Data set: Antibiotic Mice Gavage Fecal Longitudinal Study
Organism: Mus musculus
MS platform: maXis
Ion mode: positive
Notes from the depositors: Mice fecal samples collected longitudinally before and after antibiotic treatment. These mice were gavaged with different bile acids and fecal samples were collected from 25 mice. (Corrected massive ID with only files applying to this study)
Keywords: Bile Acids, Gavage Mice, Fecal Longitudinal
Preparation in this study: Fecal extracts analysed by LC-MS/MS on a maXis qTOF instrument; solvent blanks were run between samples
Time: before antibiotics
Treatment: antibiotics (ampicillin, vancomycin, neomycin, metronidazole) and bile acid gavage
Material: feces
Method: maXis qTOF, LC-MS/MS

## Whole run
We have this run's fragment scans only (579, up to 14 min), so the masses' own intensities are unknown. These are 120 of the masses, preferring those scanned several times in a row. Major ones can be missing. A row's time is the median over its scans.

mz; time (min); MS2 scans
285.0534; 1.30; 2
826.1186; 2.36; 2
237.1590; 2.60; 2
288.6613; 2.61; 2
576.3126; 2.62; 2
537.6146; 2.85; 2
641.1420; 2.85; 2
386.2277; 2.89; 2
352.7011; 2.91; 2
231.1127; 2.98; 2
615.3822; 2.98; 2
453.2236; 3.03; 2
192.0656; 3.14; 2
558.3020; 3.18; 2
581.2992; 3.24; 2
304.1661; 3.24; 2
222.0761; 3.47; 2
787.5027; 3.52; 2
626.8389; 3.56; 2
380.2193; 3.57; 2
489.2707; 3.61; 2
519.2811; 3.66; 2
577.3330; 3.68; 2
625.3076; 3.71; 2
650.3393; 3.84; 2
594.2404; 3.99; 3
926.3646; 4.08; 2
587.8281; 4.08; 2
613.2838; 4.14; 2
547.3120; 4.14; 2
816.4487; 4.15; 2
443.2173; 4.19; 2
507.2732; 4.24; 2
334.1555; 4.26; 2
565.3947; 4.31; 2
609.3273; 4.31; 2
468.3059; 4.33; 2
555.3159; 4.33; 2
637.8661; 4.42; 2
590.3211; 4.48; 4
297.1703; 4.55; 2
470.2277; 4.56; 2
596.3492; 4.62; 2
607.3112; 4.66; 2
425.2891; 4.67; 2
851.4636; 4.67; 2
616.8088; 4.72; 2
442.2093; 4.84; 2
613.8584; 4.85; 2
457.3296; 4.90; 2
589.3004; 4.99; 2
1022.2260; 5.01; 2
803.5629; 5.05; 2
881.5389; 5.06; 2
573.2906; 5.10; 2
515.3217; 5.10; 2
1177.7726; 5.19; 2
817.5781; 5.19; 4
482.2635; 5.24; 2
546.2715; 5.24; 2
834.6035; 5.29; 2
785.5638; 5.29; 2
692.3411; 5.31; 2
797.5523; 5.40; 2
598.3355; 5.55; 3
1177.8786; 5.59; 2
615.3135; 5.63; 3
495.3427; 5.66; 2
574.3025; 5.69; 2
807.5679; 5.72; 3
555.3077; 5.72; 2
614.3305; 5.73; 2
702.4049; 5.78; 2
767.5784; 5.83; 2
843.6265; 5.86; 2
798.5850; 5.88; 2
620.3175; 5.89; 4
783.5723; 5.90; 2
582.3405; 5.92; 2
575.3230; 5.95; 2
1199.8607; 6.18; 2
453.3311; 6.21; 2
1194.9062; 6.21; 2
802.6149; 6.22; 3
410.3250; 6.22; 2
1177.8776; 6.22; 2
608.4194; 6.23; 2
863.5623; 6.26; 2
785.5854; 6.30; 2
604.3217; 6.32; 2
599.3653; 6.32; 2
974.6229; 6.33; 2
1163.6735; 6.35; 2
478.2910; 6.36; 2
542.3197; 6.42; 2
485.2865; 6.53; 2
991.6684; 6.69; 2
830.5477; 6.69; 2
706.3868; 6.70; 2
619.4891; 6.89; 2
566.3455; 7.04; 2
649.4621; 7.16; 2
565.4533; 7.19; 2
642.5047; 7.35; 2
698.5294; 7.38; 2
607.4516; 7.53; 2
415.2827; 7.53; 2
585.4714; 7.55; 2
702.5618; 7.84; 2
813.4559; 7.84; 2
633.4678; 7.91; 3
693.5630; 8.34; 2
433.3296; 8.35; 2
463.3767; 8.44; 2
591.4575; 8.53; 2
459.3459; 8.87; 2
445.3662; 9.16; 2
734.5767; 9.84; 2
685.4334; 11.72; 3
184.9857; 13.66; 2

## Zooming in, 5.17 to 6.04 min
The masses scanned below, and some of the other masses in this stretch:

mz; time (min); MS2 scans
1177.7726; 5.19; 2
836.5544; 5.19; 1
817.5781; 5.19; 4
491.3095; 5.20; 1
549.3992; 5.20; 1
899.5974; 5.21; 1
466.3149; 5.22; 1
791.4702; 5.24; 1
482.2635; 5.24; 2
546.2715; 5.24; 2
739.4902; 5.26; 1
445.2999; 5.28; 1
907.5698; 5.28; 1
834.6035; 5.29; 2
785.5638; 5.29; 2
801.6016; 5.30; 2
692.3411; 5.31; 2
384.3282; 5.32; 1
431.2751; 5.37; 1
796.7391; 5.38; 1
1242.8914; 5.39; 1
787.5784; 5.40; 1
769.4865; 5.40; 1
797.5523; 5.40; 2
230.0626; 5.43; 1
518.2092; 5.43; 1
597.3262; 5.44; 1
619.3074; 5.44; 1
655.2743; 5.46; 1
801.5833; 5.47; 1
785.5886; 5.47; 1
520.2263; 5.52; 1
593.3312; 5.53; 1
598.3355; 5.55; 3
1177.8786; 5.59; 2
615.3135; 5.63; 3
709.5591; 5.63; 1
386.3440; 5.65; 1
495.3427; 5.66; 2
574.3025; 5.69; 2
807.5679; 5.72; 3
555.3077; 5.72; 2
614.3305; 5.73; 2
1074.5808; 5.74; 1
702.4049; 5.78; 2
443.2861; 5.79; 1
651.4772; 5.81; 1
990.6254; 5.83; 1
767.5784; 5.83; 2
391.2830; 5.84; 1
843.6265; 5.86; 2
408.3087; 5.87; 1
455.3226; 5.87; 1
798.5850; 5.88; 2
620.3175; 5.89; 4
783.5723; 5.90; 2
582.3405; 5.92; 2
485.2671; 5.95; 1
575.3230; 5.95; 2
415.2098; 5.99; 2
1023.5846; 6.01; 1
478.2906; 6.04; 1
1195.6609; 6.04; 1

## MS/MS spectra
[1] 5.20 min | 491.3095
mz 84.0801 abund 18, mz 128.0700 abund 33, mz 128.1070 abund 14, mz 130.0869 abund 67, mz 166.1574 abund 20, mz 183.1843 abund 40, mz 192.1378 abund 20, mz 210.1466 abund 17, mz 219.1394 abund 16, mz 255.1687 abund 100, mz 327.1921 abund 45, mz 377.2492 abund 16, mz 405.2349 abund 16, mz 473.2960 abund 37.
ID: Ion formula probably C27H43N2O6+. A better scan would help confirm this.
Peak formulas, by exact mass:
- 84.0801 C5H10N+
- 128.0700 C6H10NO2+
- 128.1070 C7H14NO+
- 130.0869 C6H12NO2+
- 183.1843 C11H23N2+
- 192.1378 C12H18NO+
- 255.1687 C13H23N2O3+
- 327.1921 C16H27N2O5+ (loss of C11H16O)
- 377.2492 C26H33O2+
Structure candidates for C27H42N2O6 [M+H]+, most likely first:
- CC12CCC(=O)C=C1CCC1C2C(O)CC2(C)C1CCC2(O)C(=O)COC(=O)C(N)CCCCN, p=0.15
- not listed, p=0.85

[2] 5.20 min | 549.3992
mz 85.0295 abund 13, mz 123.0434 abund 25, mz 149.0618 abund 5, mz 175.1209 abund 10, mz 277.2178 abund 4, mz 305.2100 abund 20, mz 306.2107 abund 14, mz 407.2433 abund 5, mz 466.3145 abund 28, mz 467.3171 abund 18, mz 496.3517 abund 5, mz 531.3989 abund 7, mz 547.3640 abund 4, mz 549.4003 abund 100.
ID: No formula scored well. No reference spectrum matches.

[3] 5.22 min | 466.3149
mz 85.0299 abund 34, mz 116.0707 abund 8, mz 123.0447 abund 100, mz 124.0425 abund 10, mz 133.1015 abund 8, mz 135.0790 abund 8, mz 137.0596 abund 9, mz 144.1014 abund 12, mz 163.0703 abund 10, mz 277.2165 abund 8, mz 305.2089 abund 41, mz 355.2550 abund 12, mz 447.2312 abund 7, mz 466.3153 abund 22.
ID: Ion formula probably C26H44NO6+.
Peak formulas, by exact mass:
- 116.0707 C5H10NO2+
- 123.0447 C7H7O2+
- 133.1015 C10H13+
- 137.0596 C8H9O2+
- 144.1014 C7H14NO2+
- 277.2165 C18H29O2+ (loss of C8H15NO4)
- 305.2089 C19H29O3+ (loss of C7H15NO3)
- 466.3153 C26H44NO6+ precursor

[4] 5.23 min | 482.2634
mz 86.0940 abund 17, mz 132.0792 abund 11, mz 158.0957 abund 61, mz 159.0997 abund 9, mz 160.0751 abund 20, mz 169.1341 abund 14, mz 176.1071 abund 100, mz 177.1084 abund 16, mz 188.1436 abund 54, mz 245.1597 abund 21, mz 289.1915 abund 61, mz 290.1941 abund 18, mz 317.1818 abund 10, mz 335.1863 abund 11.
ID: Small ions: 169.1341 C9H17N2O+, 158.0957 C11H12N+. No formula scored well. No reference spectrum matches.

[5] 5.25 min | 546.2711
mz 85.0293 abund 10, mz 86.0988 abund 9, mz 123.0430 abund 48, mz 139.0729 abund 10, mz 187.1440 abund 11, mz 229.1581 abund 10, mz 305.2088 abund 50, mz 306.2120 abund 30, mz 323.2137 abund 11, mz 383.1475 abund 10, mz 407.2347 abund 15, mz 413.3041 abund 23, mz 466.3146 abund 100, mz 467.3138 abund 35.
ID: C26H44NO9S+; most likely C26H43NO9S as [M+H]+. No structure assigned.
Peak formulas, by exact mass:
- 85.0293 C4H5O2+
- 123.0430 C7H7O2+
- 229.1581 C16H21O+
- 305.2088 C19H29O3+
- 466.3146 C26H44NO6+ (loss of SO3)
Structure candidates for C26H43NO9S [M+H]+, most likely first:
- C[N+](C)(C)CC(CC(=O)[O-])OC(=O)CCCCCCCCCCCCc1cc(O)cc(OS(=O)(=O)O)c1 (in silico), p=0.22
- not listed, p=0.78

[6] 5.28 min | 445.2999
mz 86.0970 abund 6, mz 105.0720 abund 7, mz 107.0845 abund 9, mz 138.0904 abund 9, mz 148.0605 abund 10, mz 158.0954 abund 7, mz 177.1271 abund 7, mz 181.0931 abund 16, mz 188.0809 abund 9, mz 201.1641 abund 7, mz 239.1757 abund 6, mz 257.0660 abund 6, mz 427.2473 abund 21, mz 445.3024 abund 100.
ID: Small ions: 158.0954 C11H12N+, 86.0970 C5H12N+. Possible markers: 86.0970 (leucine or isoleucine immonium). No formula scored well. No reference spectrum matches.

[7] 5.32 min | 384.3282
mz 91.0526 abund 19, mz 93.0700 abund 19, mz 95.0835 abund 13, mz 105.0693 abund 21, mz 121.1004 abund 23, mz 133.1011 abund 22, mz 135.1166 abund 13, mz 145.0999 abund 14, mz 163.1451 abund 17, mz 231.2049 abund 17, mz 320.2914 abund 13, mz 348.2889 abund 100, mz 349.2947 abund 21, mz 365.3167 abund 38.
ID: Small ions: 135.1166 C10H15+, 133.1011 C10H13+, 121.1004 C9H13+, 105.0693 C8H9+, 93.0700 C7H9+. No formula scored well. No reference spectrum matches.

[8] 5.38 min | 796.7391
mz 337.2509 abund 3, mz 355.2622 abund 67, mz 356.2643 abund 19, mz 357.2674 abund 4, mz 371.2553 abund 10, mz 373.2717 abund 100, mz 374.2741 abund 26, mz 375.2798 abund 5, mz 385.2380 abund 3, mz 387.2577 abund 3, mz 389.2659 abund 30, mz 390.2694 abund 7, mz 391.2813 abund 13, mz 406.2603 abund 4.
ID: Ion formula probably C49H98NO6+.
Peak formulas, by exact mass:
- 355.2622 C24H35O2+
- 373.2717 C24H37O3+
- 391.2813 C24H39O4+

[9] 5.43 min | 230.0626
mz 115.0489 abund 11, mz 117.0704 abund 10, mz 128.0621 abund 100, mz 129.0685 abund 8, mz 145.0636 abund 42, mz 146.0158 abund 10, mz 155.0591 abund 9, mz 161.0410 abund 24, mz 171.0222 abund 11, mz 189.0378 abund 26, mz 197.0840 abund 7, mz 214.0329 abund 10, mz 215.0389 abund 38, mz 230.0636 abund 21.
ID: Tentatively 2,4-dimethylbenzo[e][1,3]benzothiazol-5-ol, Cc1nc2c(s1)c(C)c(O)c1ccccc12 (C13H11NOS, [M+H]+).
Peak formulas, by exact mass:
- 117.0704 C9H9+ (loss of C4H3NOS)
- 128.0621 C10H8+•
- 145.0636 C10H9O+ (loss of C3H3NS)
- 161.0410 C10H9S+ (loss of C3H3NO)
- 189.0378 C11H9OS+ (loss of C2H3N)
- 214.0329 C12H8NOS+ (loss of CH4)
- 215.0389 C12H9NOS+•
- 230.0636 C13H12NOS+ precursor
Structure candidates for C13H11NOS [M+H]+, most likely first:
- 2,4-dimethylbenzo[e][1,3]benzothiazol-5-ol, Cc1nc2c(s1)c(C)c(O)c1ccccc12, p=0.50
- not listed, p=0.50

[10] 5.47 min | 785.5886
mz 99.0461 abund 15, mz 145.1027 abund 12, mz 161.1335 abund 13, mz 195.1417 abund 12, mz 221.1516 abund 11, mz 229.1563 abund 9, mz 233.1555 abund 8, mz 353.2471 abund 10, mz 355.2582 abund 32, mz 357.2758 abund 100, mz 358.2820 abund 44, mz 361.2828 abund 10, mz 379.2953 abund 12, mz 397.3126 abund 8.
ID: Ion formula probably C48H81O8+.

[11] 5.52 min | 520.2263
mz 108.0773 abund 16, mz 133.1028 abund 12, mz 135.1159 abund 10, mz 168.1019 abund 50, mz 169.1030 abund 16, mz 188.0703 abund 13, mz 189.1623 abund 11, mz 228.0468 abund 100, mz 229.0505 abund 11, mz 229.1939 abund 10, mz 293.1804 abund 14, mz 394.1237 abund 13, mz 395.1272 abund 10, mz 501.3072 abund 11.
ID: Small ions: 135.1159 C10H15+. No formula scored well. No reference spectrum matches.

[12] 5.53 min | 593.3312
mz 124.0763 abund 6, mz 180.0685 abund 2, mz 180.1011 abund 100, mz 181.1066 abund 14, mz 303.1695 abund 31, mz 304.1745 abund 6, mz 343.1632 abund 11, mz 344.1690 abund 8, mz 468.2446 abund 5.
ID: Tentatively Urobilinogen, CCC1=C(C)C(Cc2[nH]c(Cc3[nH]c(CC4NC(=O)C(C)=C4CC)c(C)c3CCC(=O)O)c(CCC(=O)O)c2C)NC1=O (C33H44N4O6, [M+H]+).
Peak formulas, by exact mass:
- 124.0763 C7H10NO+
- 180.1011 C10H14NO2+
- 303.1695 C17H23N2O3+
- 343.1632 C19H23N2O4+
Structure candidates for C33H44N4O6 [M+H]+, most likely first:
- Urobilinogen, CCC1=C(C)C(Cc2[nH]c(Cc3[nH]c(CC4NC(=O)C(C)=C4CC)c(C)c3CCC(=O)O)c(CCC(=O)O)c2C)NC1=O, p=0.64
- CCC1=C(C)C(Cc2[nH]c(Cc3[nH]c(CC4NC(=O)C(CC)=C4C)c(C)c3CCC(=O)O)c(CCC(=O)O)c2C)NC1=O, p=0.06
- not listed, p=0.30

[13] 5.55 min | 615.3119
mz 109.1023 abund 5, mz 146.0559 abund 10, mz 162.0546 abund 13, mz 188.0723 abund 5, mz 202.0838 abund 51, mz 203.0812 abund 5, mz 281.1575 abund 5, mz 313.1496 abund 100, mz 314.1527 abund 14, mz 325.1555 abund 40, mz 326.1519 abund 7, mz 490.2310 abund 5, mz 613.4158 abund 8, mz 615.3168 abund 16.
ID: Tentatively Urobilinogen, CCC1=C(C)C(Cc2[nH]c(Cc3[nH]c(CC4NC(=O)C(C)=C4CC)c(C)c3CCC(=O)O)c(CCC(=O)O)c2C)NC1=O (C33H44N4O6, [M+Na]+).
Peak formulas, by exact mass:
- 146.0559 C4H8N3O3+
- 162.0546 C9H8NO2+
- 202.0838 C10H13NNaO2+
- 203.0812 C11H11N2O2+
- 281.1575 C11H22N4NaO3+
- 615.3168 C33H44N4NaO6+ precursor
Structure candidates for C33H44N4O6 [M+Na]+, most likely first:
- Urobilinogen, CCC1=C(C)C(Cc2[nH]c(Cc3[nH]c(CC4NC(=O)C(C)=C4CC)c(C)c3CCC(=O)O)c(CCC(=O)O)c2C)NC1=O, p=0.53
- CCC1=C(C)C(Cc2[nH]c(Cc3[nH]c(CC4NC(=O)C(CC)=C4C)c(C)c3CCC(=O)O)c(CCC(=O)O)c2C)NC1=O, p=0.16
- not listed, p=0.31

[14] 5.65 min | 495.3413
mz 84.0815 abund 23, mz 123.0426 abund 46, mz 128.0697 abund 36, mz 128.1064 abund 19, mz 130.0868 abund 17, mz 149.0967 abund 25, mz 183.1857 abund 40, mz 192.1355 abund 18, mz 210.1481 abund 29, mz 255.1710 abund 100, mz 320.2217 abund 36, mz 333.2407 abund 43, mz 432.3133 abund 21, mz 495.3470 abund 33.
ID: Ion formula probably C27H47N2O6+.
Peak formulas, by exact mass:
- 84.0815 C5H10N+
- 128.0697 C6H10NO2+
- 128.1064 C7H14NO+
- 130.0868 C6H12NO2+
- 149.0967 C10H13O+
- 183.1857 C11H23N2+
- 210.1481 C12H20NO2+
- 255.1710 C13H23N2O3+
- 320.2217 C19H30NO3+ (loss of C8H17NO3)
- 333.2407 C21H33O3+ (loss of C6H14N2O3)
- 495.3470 C27H47N2O6+ precursor

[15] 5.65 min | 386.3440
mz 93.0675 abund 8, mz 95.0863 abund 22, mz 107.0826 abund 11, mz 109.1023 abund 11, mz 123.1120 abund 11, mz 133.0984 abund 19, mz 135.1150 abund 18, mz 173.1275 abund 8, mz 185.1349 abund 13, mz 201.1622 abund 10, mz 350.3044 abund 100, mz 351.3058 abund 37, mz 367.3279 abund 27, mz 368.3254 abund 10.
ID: Small ions: 95.0863 C7H11+. No formula scored well. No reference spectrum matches.

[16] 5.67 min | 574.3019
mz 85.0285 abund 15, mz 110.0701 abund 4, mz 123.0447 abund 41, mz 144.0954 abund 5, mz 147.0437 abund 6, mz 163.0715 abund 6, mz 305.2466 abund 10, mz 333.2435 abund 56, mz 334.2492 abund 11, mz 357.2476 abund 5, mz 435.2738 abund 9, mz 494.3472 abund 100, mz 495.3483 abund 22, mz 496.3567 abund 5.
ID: C28H48NO9S+; most likely C28H47NO9S as [M+H]+. No structure assigned. A better scan would help confirm this.
Peak formulas, by exact mass:
- 85.0285 C4H5O2+
- 123.0447 C7H7O2+
- 147.0437 C9H7O2+
- 305.2466 C20H33O2+
- 435.2738 C25H39O6+ (loss of C3H9NO3S)
- 494.3472 C28H48NO6+ (loss of SO3)
Structure candidates for C28H47NO9S [M+H]+, most likely first:
- C[N+](C)(C)CC(CC(=O)[O-])OC(=O)CCCCCCCCCCCCCCc1cc(O)cc(OS(=O)(=O)O)c1 (in silico), p=0.17
- not listed, p=0.83

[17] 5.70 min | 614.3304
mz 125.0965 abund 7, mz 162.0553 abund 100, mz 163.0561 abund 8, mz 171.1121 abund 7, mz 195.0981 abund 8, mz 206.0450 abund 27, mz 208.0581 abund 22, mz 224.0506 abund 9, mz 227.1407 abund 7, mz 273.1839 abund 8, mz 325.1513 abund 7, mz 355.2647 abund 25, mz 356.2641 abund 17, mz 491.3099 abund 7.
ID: Small ions: 125.0965 C8H13O+. No formula scored well. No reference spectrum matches.

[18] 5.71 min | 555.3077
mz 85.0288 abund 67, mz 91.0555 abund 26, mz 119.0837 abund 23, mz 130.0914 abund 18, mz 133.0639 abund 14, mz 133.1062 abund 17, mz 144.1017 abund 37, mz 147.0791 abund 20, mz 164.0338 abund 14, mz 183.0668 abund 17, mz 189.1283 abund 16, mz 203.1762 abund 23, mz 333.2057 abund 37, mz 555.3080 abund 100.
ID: Small ions: 85.0288 C4H5O2+. No formula scored well. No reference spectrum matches.

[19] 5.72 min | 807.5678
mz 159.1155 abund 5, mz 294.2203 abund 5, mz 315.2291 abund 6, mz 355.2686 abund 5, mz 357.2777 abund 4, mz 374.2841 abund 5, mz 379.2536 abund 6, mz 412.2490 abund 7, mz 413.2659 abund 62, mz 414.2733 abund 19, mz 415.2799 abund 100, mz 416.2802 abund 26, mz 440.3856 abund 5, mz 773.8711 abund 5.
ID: The ion is C48H80NaO8+. A better scan would help confirm this.
Peak formulas, by exact mass:
- 315.2291 C19H32NaO2+
- 415.2799 C24H40NaO4+

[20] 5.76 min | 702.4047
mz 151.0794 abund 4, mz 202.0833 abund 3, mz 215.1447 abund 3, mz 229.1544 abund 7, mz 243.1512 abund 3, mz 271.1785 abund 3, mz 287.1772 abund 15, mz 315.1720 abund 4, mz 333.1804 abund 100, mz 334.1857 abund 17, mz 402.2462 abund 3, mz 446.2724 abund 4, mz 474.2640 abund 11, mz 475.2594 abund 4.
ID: No formula scored well. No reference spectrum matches.

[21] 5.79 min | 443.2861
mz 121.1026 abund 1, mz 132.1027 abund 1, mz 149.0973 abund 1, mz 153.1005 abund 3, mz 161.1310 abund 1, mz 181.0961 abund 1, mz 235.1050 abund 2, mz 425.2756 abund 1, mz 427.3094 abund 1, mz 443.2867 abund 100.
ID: Precursor loses H2O to 425.2756. Small ions: 132.1027 C6H14NO2+. No formula scored well. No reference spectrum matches.

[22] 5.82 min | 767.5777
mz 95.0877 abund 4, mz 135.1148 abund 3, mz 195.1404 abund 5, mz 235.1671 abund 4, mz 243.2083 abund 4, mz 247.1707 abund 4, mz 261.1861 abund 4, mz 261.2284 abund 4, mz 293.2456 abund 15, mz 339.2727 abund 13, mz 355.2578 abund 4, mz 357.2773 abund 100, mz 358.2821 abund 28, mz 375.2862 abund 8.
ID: Ion formula probably C48H79O7+. A better scan would help confirm this.
Peak formulas, by exact mass:
- 261.1861 C17H25O2+
- 293.2456 C19H33O2+
- 357.2773 C24H37O2+

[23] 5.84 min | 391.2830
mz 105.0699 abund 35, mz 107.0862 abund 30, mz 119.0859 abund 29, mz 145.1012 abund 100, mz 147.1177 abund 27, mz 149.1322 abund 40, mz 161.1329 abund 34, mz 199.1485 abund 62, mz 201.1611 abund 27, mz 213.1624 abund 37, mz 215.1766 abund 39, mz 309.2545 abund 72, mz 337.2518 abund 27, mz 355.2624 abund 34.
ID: Tentatively 12-Ketolithocholic acid, CC(CCC(=O)O)C1CCC2C3CCC4CC(O)CCC4(C)C3CC(=O)C12C (C24H38O4, [M+H]+).
Peak formulas, by exact mass:
- 105.0699 C8H9+
- 107.0862 C8H11+
- 119.0859 C9H11+
- 145.1012 C11H13+
- 149.1322 C11H17+
- 161.1329 C12H17+
- 199.1485 C15H19+ (loss of C9H20O4)
- 213.1624 C16H21+ (loss of C8H18O4)
- 337.2518 C24H33O+ (loss of 3 H2O)
- 355.2624 C24H35O2+ (loss of 2 H2O)
Structure candidates for C24H38O4 [M+H]+, most likely first:
- 12-Ketolithocholic acid, CC(CCC(=O)O)C1CCC2C3CCC4CC(O)CCC4(C)C3CC(=O)C12C, p=0.55
- CC(CC(O)C(=O)O)C1CCC2C3CCC4CCCCC4(C)C3CC(=O)C12C, p=0.05
- 7beta-Hydroxy-12-oxo-5beta-cholan-24-oic Acid, CC(CCC(=O)O)C1CCC2C3C(O)CC4CCCCC4(C)C3CC(=O)C12C, p=0.04
- not listed, p=0.36

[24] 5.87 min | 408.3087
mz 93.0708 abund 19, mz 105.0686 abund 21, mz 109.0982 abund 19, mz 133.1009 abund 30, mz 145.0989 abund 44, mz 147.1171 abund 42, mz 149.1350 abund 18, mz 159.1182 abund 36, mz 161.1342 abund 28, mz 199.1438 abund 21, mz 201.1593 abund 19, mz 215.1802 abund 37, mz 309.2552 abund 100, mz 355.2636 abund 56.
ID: Appears at about the same time as scan 23, and together they fit one molecule, C24H38O4, as [M+H]+ there and [M+NH4]+ here. So this ion is probably C24H42NO4+.

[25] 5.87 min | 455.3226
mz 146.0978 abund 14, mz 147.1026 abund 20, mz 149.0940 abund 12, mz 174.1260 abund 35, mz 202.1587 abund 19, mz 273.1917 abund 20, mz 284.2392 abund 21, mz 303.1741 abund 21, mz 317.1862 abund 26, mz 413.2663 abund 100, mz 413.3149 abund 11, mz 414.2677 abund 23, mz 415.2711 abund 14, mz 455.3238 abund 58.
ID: No formula scored well. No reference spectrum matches.

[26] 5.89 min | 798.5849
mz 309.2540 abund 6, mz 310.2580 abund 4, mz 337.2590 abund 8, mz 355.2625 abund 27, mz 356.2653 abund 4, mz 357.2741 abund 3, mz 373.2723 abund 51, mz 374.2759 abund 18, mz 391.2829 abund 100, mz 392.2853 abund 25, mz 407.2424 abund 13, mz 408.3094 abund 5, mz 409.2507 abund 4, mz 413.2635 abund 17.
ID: Comes out with scan 23, and together they fit one molecule, C24H38O4, as [M+H]+ there and [2M+NH4]+ here. So this ion is probably C48H80NO8+.
Peak formulas, by exact mass:
- 337.2590 C17H37O6+
- 355.2625 C24H35O2+
- 373.2723 C24H37O3+
- 391.2829 C24H39O4+
- 407.2424 C23H35O6+
- 408.3094 C24H42NO4+

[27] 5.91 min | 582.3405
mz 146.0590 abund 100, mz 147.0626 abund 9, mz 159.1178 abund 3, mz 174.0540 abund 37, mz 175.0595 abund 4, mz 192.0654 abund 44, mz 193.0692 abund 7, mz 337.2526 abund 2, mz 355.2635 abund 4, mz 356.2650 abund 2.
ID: C34H48NO7+; most likely C34H47NO7 as [M+H]+. No structure assigned. Likely class: Steroids and steroid derivatives. A better scan would help confirm this.
Peak formulas, by exact mass:
- 146.0590 C9H8NO+
- 174.0540 C10H8NO2+
- 192.0654 C10H10NO3+
- 355.2635 C24H35O2+
Structure candidates for C34H47NO7 [M+H]+, most likely first:
- CC(CCC(=O)O)C1CCC2C3C(O)CC4CC(OC(=O)CC5C(=O)Nc6ccccc65)CCC4(C)C3CC(O)C12C (in silico), p=0.15
- not listed, p=0.85

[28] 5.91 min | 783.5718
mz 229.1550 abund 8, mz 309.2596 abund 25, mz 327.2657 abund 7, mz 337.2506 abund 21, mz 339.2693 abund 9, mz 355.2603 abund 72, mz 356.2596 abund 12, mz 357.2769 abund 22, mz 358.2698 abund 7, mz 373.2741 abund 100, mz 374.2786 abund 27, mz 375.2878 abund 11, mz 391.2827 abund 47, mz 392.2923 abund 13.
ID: Ion formula probably C48H77O8+. What was isolated is the M+2 isotope of that ion.

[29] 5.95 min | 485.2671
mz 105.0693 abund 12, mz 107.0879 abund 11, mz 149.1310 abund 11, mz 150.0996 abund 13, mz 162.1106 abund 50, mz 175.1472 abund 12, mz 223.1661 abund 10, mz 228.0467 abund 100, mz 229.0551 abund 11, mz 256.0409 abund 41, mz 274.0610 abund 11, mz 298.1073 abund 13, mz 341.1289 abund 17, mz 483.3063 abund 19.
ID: Small ions: 105.0693 C8H9+. No formula scored well. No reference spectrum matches.

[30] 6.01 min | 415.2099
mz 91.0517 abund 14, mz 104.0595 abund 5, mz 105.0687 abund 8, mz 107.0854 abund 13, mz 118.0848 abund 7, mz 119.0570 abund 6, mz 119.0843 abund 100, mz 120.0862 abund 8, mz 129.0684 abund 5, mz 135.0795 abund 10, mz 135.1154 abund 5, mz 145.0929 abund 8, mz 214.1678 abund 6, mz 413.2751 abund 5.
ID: C22H32O6, [M+Na]+: CC(=O)OCC(=CC(=O)O)CCC1C(C=O)=CC(O)C2C(C)(C)CCCC12C or an isomer (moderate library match).
Peak formulas, by exact mass:
- 105.0687 C8H9+
- 107.0854 C8H11+
- 119.0843 C9H11+
- 135.0795 C9H11O+

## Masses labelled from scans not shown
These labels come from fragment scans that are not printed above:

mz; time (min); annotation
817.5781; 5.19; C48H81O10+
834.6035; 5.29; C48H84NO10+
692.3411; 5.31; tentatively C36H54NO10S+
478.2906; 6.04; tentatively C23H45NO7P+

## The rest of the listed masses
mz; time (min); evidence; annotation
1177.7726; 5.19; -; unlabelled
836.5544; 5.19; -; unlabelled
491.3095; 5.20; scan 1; tentatively C27H43N2O6+
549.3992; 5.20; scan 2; unlabelled
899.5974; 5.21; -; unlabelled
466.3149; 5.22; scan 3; tentatively C26H44NO6+
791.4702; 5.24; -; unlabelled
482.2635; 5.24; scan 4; unlabelled
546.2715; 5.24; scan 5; probably C26H43NO9S [M+H]+
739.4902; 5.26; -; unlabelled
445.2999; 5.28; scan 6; unlabelled
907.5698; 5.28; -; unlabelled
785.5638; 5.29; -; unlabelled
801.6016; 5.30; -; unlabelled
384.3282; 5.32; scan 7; unlabelled
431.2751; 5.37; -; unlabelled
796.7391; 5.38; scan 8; tentatively C49H98NO6+
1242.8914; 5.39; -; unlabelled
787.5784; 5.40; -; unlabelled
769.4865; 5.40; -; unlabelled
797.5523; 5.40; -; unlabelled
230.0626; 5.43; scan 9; tentatively 2,4-dimethylbenzo[e][1,3]benzothiazol-5-ol, C13H11NOS [M+H]+
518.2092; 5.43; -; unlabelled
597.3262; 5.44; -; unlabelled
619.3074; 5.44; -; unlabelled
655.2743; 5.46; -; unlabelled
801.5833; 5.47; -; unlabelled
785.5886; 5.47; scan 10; tentatively C48H81O8+
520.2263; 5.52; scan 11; unlabelled
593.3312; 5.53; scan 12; tentatively Urobilinogen, C33H44N4O6 [M+H]+
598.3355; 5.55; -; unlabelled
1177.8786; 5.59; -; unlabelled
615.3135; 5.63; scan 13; tentatively Urobilinogen, C33H44N4O6 [M+Na]+
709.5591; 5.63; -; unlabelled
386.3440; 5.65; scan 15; unlabelled
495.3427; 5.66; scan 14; tentatively C27H47N2O6+
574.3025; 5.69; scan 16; probably C28H47NO9S [M+H]+
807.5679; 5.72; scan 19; probably C48H80NaO8+
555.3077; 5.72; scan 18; unlabelled
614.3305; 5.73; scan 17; unlabelled
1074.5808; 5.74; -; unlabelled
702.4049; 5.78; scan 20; unlabelled
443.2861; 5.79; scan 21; unlabelled
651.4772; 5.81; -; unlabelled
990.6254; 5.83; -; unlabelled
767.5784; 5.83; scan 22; tentatively C48H79O7+
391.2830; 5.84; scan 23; tentatively 12-Ketolithocholic acid, C24H38O4 [M+H]+
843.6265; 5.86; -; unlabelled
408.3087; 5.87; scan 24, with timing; probably [M+NH4]+ of the molecule that gives 391.2830 (tentatively 12-Ketolithocholic acid)
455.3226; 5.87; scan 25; unlabelled
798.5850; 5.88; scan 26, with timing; probably [2M+NH4]+ of the molecule that gives 391.2830 (tentatively 12-Ketolithocholic acid)
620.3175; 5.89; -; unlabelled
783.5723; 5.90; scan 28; perhaps an isotope peak of C48H77O8+
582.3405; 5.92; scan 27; probably C34H47NO7 [M+H]+
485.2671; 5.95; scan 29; unlabelled
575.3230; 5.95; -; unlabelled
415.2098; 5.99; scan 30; tentatively CC(=O)OCC(=CC(=O)O)CCC1C(C=O)=CC(O)C2C(C)(C)CCCC12C or an isomer, C22H32O6 [M+Na]+
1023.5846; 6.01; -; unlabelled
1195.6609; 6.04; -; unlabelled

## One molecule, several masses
- At 5.84 min, 3 masses probably come from one molecule, tentatively 12-Ketolithocholic acid (C24H38O4): 391.2830 [M+H]+, 408.3087 [M+NH4]+ and 798.5850 [2M+NH4]+.